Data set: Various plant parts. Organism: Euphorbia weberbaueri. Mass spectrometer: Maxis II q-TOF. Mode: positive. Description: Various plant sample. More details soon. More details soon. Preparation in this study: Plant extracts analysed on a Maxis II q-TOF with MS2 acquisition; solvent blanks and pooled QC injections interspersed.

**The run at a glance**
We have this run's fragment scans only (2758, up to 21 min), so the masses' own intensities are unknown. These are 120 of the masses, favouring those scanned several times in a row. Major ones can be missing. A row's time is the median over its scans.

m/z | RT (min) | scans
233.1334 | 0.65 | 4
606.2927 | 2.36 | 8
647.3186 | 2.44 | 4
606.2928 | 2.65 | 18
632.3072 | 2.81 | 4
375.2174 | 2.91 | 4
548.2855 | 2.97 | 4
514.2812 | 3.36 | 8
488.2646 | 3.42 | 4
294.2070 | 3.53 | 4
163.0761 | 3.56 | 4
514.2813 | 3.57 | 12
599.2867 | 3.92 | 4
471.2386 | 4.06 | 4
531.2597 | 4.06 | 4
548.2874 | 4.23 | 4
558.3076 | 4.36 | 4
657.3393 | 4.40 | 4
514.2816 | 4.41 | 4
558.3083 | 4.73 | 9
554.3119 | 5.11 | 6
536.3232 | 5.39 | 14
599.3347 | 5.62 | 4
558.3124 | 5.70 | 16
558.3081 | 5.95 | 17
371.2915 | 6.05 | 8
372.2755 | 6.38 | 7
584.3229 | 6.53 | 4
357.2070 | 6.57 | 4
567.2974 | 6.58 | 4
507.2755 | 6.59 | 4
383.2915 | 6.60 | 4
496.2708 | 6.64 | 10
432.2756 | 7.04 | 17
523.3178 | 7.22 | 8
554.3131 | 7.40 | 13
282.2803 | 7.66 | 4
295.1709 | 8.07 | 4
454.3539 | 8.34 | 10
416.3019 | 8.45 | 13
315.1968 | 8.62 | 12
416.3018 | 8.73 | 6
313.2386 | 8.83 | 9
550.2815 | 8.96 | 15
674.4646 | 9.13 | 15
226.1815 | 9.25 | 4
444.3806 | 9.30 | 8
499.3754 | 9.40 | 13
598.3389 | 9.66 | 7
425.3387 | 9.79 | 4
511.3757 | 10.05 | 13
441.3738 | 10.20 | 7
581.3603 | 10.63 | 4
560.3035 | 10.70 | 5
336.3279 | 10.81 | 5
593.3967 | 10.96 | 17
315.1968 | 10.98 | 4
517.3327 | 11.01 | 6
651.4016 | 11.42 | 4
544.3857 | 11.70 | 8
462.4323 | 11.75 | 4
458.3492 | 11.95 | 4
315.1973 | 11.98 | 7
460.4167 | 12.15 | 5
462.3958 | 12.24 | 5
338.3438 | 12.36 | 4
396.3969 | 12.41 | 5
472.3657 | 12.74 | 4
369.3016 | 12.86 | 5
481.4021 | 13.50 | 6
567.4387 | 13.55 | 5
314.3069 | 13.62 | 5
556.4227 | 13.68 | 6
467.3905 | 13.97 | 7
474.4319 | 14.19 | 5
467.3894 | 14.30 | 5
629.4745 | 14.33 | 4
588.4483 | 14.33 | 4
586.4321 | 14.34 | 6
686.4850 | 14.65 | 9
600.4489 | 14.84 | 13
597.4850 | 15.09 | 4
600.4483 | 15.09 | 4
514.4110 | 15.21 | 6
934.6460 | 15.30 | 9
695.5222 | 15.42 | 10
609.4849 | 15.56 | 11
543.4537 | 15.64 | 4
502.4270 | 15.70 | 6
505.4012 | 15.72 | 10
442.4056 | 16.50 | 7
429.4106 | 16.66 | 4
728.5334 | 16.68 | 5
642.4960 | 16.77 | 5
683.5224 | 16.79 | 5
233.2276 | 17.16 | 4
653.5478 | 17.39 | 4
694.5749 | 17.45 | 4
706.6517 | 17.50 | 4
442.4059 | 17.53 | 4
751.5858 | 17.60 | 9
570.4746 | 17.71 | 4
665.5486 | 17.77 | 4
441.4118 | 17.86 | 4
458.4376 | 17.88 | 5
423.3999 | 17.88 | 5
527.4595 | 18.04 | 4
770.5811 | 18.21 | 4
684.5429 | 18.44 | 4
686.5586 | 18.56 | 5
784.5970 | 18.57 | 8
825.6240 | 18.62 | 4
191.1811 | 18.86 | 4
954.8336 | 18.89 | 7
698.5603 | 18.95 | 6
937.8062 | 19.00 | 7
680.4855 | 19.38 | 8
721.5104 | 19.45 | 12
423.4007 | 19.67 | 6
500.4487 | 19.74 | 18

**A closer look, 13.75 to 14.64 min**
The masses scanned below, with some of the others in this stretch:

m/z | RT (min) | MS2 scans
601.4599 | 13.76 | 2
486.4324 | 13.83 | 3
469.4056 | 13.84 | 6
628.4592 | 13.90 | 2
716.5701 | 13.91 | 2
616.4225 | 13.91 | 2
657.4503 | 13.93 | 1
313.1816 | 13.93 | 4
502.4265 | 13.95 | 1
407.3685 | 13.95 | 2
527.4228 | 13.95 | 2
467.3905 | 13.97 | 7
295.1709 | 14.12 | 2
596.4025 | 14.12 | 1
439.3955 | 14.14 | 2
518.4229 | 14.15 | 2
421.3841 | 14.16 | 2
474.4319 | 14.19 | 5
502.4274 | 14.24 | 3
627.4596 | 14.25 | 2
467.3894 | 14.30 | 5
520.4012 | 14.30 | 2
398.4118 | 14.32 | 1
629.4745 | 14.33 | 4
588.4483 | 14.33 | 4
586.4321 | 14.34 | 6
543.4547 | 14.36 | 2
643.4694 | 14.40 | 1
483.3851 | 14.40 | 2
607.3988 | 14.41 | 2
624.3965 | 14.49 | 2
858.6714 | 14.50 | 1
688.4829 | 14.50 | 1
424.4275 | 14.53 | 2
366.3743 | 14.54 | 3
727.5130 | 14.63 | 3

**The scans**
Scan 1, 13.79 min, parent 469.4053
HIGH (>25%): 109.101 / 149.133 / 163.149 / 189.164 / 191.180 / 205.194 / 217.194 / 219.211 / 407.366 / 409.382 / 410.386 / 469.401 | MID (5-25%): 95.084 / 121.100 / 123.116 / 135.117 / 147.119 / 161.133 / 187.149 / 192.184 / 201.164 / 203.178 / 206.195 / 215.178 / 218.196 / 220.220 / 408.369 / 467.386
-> The ion is C32H53O2+. Confidence 0.99. Likely class: Prenol lipids.
Assigned peaks:
469.401 C32H53O2+ precursor
409.382 C30H49+
407.366 C30H47+
219.211 C16H27+
217.194 C16H25+
215.178 C16H23+
205.194 C15H25+
203.178 C15H23+
201.164 C15H21+
191.180 C14H23+
189.164 C14H21+
187.149 C14H19+
163.149 C12H19+
161.133 C12H17+
149.133 C11H17+
135.117 C10H15+
123.116 C9H15+
121.100 C9H13+
109.101 C8H13+
95.084 C7H11+

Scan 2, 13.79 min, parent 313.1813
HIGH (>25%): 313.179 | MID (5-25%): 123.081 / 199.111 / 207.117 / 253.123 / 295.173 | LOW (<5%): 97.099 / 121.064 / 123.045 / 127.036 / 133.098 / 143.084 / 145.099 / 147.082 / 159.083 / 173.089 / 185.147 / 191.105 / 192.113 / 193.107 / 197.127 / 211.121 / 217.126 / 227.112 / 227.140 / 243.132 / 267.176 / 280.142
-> Best ion formula, uncertain: C20H25O3+.

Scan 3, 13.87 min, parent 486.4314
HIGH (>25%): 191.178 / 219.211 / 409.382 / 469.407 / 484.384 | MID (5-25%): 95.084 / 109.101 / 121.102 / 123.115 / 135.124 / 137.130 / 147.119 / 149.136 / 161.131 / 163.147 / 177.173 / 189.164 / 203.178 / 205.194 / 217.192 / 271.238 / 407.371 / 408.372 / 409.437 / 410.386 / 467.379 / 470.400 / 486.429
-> Likely formula C32H52O2 ([M+NH4]+, ion C32H56NO2+). Confidence 0.92.
Possible structures for C32H52O2 [M+NH4]+ (probability):
lupeol acetate, C=C(C)C1CCC2(C)CCC3(C)C(CCC4C5(C)CCC(OC(C)=O)C(C)(C)C5CCC43C)C12 0.06
CC(=O)OC1CCC2(C)C(CCC3(C)C2CC=C2C4C(C)C(C)CCC4(C)CCC23C)C1(C)C 0.06
beta-amyrin acetate, CC(=O)OC1CCC2(C)C(CCC3(C)C2CC=C2C4CC(C)(C)CCC4(C)CCC23C)C1(C)C 0.03
other 0.85
Assigned peaks:
486.429 C32H56NO2+ precursor
470.400 C31H52NO2+
469.407 C32H53O2+
409.382 C30H49+
219.211 C16H27+
217.192 C16H25+
205.194 C15H25+
203.178 C15H23+
191.178 C14H23+
189.164 C14H21+
163.147 C12H19+
161.131 C12H17+
123.115 C9H15+
121.102 C9H13+
109.101 C8H13+
95.084 C7H11+

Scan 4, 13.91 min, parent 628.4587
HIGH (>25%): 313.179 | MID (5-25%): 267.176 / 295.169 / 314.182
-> Likely formula C38H58O6 ([M+NH4]+, ion C38H62NO6+). Confidence 0.94.
Assigned peaks:
313.179 C20H25O3+
295.169 C20H23O2+
267.176 C19H23O+

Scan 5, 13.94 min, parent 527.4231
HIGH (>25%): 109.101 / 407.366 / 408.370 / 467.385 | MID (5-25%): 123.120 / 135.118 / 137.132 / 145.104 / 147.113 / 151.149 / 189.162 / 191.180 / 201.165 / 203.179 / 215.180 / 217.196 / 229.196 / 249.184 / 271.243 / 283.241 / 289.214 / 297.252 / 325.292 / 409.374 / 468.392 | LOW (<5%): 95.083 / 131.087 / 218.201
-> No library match. Tentative formulas, best first: C30H59N2O3S+, score 0.12. By mass alone: 151.149 C11H19+, 135.118 C10H15+.

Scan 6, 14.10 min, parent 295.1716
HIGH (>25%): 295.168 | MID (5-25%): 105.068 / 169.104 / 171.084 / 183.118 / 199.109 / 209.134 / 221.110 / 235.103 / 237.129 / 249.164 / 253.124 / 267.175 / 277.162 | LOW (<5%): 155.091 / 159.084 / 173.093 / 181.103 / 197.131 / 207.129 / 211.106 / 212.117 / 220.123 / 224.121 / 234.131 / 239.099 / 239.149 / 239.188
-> The ion is C20H23O2+. A better scan would help confirm this.

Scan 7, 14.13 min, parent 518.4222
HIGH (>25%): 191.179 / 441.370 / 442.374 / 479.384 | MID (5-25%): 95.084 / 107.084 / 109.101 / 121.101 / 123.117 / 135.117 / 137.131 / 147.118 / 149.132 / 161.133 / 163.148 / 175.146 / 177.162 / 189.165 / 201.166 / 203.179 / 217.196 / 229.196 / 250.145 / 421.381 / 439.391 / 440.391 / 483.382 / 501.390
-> Likely formula C32H52O4 ([M+NH4]+, ion C32H56NO4+). Confidence 0.96. Likely class: Prenol lipids.
Assigned peaks:
501.390 C32H53O4+
483.382 C32H51O3+
441.370 C30H49O2+
440.391 C30H50NO+
439.391 C31H51O+
421.381 C31H49+
250.145 C14H20NO3+
229.196 C17H25+
217.196 C16H25+
203.179 C15H23+
191.179 C14H23+
189.165 C14H21+
177.162 C13H21+
175.146 C13H19+
163.148 C12H19+
161.133 C12H17+
149.132 C11H17+
147.118 C11H15+
137.131 C10H17+
135.117 C10H15+
123.117 C9H15+
121.101 C9H13+
109.101 C8H13+
107.084 C8H11+
95.084 C7H11+

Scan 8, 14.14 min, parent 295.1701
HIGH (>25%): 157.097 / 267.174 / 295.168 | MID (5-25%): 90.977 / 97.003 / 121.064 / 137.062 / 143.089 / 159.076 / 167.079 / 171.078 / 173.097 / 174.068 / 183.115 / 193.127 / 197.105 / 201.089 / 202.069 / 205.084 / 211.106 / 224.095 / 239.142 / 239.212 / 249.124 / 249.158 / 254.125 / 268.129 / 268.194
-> Best ion formula, uncertain: C20H23O2+.

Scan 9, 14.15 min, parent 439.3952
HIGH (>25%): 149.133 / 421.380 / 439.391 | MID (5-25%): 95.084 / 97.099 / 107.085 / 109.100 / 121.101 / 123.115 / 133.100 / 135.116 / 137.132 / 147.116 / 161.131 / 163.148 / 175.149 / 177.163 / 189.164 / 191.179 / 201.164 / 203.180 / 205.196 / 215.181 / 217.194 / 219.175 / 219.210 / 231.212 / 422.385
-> The ion is C31H51O+. Confidence 1.00. Likely class: Prenol lipids.
Assigned peaks:
439.391 C31H51O+ precursor
421.380 C31H49+
231.212 C17H27+
219.210 C16H27+
219.175 C15H23O+
217.194 C16H25+
215.181 C16H23+
205.196 C15H25+
203.180 C15H23+
201.164 C15H21+
191.179 C14H23+
189.164 C14H21+
177.163 C13H21+
175.149 C13H19+
163.148 C12H19+
161.131 C12H17+
149.133 C11H17+
147.116 C11H15+
137.132 C10H17+
135.116 C10H15+
133.100 C10H13+
121.101 C9H13+
109.100 C8H13+
107.085 C8H11+
97.099 C7H13+
95.084 C7H11+

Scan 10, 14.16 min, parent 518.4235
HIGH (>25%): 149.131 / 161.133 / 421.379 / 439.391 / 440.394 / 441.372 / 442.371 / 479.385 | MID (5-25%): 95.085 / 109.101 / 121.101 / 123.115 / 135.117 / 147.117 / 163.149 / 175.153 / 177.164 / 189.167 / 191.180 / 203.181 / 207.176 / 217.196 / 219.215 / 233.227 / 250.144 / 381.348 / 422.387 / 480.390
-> Best ion formula, uncertain: C32H56NO4+. A better scan would help confirm this. Confidence 0.80.
Assigned peaks:
442.371 C29H48NO2+
441.372 C30H49O2+
439.391 C31H51O+
421.379 C31H49+
381.348 C28H45+
250.144 C14H20NO3+
233.227 C17H29+
217.196 C16H25+
207.176 C14H23O+
203.181 C15H23+
191.180 C14H23+
177.164 C13H21+
163.149 C12H19+
161.133 C12H17+
149.131 C11H17+
147.117 C11H15+
135.117 C10H15+
123.115 C9H15+
121.101 C9H13+
109.101 C8H13+
95.085 C7H11+

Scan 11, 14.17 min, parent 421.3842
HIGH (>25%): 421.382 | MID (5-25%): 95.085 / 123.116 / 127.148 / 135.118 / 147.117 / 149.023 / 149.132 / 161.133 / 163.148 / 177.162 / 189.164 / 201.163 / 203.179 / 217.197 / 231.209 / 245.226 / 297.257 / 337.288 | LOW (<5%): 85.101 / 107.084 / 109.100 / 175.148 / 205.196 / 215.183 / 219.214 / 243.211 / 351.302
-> The ion is C31H49+. Confidence 0.93.
Assigned peaks:
421.382 C31H49+ precursor
351.302 C26H39+
337.288 C25H37+
297.257 C22H33+
245.226 C18H29+
243.211 C18H27+
231.209 C17H27+
217.197 C16H25+
205.196 C15H25+
203.179 C15H23+
201.163 C15H21+
189.164 C14H21+
177.162 C13H21+
175.148 C13H19+
163.148 C12H19+
161.133 C12H17+
149.132 C11H17+
147.117 C11H15+
135.118 C10H15+
127.148 C9H19+
123.116 C9H15+
109.100 C8H13+
107.084 C8H11+
95.085 C7H11+
85.101 C6H13+

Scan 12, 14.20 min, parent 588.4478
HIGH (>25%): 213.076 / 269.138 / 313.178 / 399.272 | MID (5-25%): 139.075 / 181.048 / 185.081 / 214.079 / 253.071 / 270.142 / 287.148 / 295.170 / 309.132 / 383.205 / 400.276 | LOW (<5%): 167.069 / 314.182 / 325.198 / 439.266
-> Best ion formula, uncertain: C32H62NO8+. A better scan would help confirm this. Confidence 0.66.
Possible structures for C32H58O8 [M+NH4]+ (probability):
tris(2-ethylhexyl) 2-acetyloxypropane-1,2,3-tricarboxylate, CCCCC(CC)COC(=O)CC(CC(=O)OCC(CC)CCCC)(OC(C)=O)C(=O)OCC(CC)CCCC 0.18
other 0.82
Assigned peaks:
399.272 C22H39O6+
313.178 C20H25O3+
309.132 C16H21O6+
295.170 C20H23O2+
287.148 C14H23O6+
269.138 C14H21O5+
253.071 C12H13O6+
213.076 C10H13O5+
185.081 C9H13O4+
181.048 C9H9O4+
167.069 C9H11O3+
139.075 C8H11O2+

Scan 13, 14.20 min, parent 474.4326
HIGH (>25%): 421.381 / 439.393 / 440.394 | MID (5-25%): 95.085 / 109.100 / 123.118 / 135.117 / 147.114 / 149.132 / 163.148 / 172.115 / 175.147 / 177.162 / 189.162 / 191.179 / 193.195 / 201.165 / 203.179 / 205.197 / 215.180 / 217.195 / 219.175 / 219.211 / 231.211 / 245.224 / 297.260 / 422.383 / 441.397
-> Likely formula C31H52O2 ([M+NH4]+, ion C31H56NO2+). A better scan would help confirm this. Confidence 0.92.
Assigned peaks:
439.393 C31H51O+
421.381 C31H49+
245.224 C18H29+
231.211 C17H27+
219.211 C16H27+
219.175 C15H23O+
217.195 C16H25+
215.180 C16H23+
205.197 C15H25+
203.179 C15H23+
201.165 C15H21+
193.195 C14H25+
191.179 C14H23+
189.162 C14H21+
177.162 C13H21+
175.147 C13H19+
163.148 C12H19+
149.132 C11H17+
135.117 C10H15+
123.118 C9H15+
109.100 C8H13+
95.085 C7H11+

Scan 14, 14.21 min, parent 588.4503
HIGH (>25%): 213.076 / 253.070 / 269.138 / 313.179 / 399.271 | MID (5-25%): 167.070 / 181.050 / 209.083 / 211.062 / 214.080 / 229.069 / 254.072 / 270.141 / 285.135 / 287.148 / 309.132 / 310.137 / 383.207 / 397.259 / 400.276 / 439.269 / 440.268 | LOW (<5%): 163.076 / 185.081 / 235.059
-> Best ion formula, uncertain: C32H62NO8+. A better scan would help confirm this. Confidence 0.62.
Possible structures for C32H58O8 [M+NH4]+ (probability):
tris(2-ethylhexyl) 2-acetyloxypropane-1,2,3-tricarboxylate, CCCCC(CC)COC(=O)CC(CC(=O)OCC(CC)CCCC)(OC(C)=O)C(=O)OCC(CC)CCCC 0.16
other 0.84
Assigned peaks:
399.271 C22H39O6+
313.179 C20H25O3+
309.132 C16H21O6+
287.148 C14H23O6+
285.135 C14H21O6+
269.138 C14H21O5+
253.070 C12H13O6+
235.059 C12H11O5+
229.069 C10H13O6+
213.076 C10H13O5+
211.062 C10H11O5+
185.081 C9H13O4+
181.050 C9H9O4+
167.070 C9H11O3+
163.076 C10H11O2+

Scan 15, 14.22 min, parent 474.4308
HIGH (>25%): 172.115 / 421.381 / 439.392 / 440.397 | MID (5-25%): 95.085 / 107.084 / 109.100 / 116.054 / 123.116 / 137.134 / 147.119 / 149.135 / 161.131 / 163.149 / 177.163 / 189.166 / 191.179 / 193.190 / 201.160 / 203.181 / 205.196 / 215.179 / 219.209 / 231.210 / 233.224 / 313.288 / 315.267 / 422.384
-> Likely formula C31H52O2 ([M+NH4]+, ion C31H56NO2+). Confidence 0.97.
Assigned peaks:
439.392 C31H51O+
421.381 C31H49+
315.267 C22H35O+
313.288 C23H37+
233.224 C17H29+
231.210 C17H27+
219.209 C16H27+
215.179 C16H23+
205.196 C15H25+
203.181 C15H23+
191.179 C14H23+
177.163 C13H21+
163.149 C12H19+
161.131 C12H17+
123.116 C9H15+
109.100 C8H13+
107.084 C8H11+
95.085 C7H11+

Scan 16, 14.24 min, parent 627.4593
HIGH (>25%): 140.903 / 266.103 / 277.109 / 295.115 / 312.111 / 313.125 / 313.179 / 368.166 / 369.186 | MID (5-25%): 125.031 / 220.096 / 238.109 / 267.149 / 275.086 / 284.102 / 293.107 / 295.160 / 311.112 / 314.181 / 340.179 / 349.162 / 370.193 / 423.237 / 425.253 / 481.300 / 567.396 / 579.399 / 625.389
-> Best ion formula, uncertain: C39H63O6+. A better scan would help confirm this. Much of the strong signal is not assigned to this ion.

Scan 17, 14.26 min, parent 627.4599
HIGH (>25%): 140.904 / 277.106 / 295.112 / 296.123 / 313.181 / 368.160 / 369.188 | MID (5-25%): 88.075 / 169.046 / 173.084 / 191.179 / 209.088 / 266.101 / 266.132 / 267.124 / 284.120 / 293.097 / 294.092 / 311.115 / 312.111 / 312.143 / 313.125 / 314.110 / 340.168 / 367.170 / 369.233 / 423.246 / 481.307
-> Best ion formula, uncertain: C39H63O6+. A better scan would help confirm this.

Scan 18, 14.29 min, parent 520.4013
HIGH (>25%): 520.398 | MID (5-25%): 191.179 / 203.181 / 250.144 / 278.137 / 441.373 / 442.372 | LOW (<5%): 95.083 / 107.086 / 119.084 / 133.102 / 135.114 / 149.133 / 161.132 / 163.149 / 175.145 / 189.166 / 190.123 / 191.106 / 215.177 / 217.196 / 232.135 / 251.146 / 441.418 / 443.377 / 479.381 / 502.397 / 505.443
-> Best ion formula, uncertain: C31H54NO5+. A better scan would help confirm this. Confidence 0.88.
Assigned peaks:
520.398 C31H54NO5+ precursor
441.373 C30H49O2+
278.137 C15H20NO4+
250.144 C14H20NO3+
232.135 C14H18NO2+
217.196 C16H25+
215.177 C16H23+
203.181 C15H23+
191.179 C14H23+
191.106 C12H15O2+
190.123 C12H16NO+
163.149 C12H19+
161.132 C12H17+
149.133 C11H17+
133.102 C10H13+
119.084 C9H11+
107.086 C8H11+

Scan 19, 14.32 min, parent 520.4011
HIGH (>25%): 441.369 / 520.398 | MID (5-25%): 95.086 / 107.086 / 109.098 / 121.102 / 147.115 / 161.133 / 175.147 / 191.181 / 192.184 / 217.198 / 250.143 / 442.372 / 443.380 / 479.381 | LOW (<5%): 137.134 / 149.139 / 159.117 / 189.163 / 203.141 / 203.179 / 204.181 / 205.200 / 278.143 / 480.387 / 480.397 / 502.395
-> Best ion formula, uncertain: C31H54NO5+. Confidence 0.62.
Assigned peaks:
520.398 C31H54NO5+ precursor
442.372 C29H48NO2+
441.369 C30H49O2+
250.143 C14H20NO3+
203.179 C15H23+
203.141 C14H19O+
191.181 C14H23+
189.163 C14H21+
175.147 C13H19+
161.133 C12H17+
159.117 C12H15+
147.115 C11H15+
137.134 C10H17+
121.102 C9H13+
107.086 C8H11+
95.086 C7H11+

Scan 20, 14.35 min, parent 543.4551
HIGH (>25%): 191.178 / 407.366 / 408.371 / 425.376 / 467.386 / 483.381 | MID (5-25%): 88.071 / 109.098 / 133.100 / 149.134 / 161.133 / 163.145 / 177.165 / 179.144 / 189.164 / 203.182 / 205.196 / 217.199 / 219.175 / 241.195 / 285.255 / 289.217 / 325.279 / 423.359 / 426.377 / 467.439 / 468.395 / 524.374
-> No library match. Tentative formulas, best first: C31H63N2O3S+, score 0.10. By mass alone: 149.134 C11H17+.

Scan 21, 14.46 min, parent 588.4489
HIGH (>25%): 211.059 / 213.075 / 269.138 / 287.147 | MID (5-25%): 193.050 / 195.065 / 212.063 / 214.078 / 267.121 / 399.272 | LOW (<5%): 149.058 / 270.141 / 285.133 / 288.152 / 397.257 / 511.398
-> Likely formula C32H58O8 ([M+NH4]+, ion C32H62NO8+). Confidence 0.77.
Possible structures for C32H58O8 [M+NH4]+ (probability):
tris(2-ethylhexyl) 2-acetyloxypropane-1,2,3-tricarboxylate, CCCCC(CC)COC(=O)CC(CC(=O)OCC(CC)CCCC)(OC(C)=O)C(=O)OCC(CC)CCCC 0.29
other 0.71
Assigned peaks:
511.398 C30H55O6+
399.272 C22H39O6+
287.147 C14H23O6+
285.133 C14H21O6+
269.138 C14H21O5+
267.121 C14H19O5+
213.075 C10H13O5+
211.059 C10H11O5+
195.065 C10H11O4+
193.050 C10H9O4+
149.058 C9H9O2+

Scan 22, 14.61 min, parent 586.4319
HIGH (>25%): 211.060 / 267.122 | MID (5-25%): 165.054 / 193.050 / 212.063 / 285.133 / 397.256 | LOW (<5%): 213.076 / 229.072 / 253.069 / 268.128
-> Best ion formula, uncertain: C32H60NO8+. Confidence 0.62.
Assigned peaks:
397.256 C22H37O6+
285.133 C14H21O6+
267.122 C14H19O5+
253.069 C12H13O6+
229.072 C10H13O6+
213.076 C10H13O5+
211.060 C10H11O5+
193.050 C10H9O4+
165.054 C9H9O3+

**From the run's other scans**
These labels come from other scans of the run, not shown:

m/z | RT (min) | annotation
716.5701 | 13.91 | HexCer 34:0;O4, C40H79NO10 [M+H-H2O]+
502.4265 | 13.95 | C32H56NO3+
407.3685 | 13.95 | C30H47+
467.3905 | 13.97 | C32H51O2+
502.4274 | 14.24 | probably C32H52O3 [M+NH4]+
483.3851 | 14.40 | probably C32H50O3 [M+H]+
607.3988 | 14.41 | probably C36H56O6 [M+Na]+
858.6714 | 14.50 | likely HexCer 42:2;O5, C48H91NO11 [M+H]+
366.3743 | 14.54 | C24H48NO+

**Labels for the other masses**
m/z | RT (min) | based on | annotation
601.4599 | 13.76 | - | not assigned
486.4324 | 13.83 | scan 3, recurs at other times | probably C32H52O2 [M+NH4]+ (perhaps background, or a peak's tail)
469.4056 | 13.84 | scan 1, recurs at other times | C32H53O2+ (perhaps background, or a peak's tail)
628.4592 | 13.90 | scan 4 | probably C38H58O6 [M+NH4]+
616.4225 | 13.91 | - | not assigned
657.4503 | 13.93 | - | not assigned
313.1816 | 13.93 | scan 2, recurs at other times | tentatively C20H25O3+ (perhaps background, or a peak's tail)
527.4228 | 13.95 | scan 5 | not assigned
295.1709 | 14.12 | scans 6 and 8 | probably C20H23O2+
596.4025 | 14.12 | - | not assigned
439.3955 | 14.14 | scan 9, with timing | probably [M+H-H2O]+ of the molecule that gives 474.4319 (C31H52O2)
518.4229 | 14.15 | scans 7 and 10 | probably C32H52O4 [M+NH4]+
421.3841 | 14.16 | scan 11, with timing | probably [M+H-2H2O]+ of the molecule that gives 474.4319 (C31H52O2)
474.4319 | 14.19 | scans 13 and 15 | probably C31H52O2 [M+NH4]+
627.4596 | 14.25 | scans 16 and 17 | tentatively C39H63O6+ (the spectrum may be mixed)
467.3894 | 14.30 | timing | probably [M+H-H2O]+ of the molecule that gives 502.4274 (C32H52O3)
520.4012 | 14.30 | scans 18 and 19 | tentatively C31H54NO5+
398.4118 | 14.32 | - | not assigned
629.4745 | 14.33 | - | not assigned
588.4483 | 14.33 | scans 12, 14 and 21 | probably C32H58O8 [M+NH4]+
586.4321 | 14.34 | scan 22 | tentatively C32H60NO8+
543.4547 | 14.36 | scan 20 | not assigned
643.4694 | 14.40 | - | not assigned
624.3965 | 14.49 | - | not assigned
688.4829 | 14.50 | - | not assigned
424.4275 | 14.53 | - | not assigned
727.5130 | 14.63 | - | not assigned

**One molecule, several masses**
- At 14.19 min, 3 masses probably come from one molecule, C31H52O2: 474.4319 [M+NH4]+, 439.3955 [M+H-H2O]+ and 421.3841 [M+H-2H2O]+.
- At 14.24 min, 2 masses probably come from one molecule, C32H52O3: 502.4274 [M+NH4]+ and 467.3894 [M+H-H2O]+.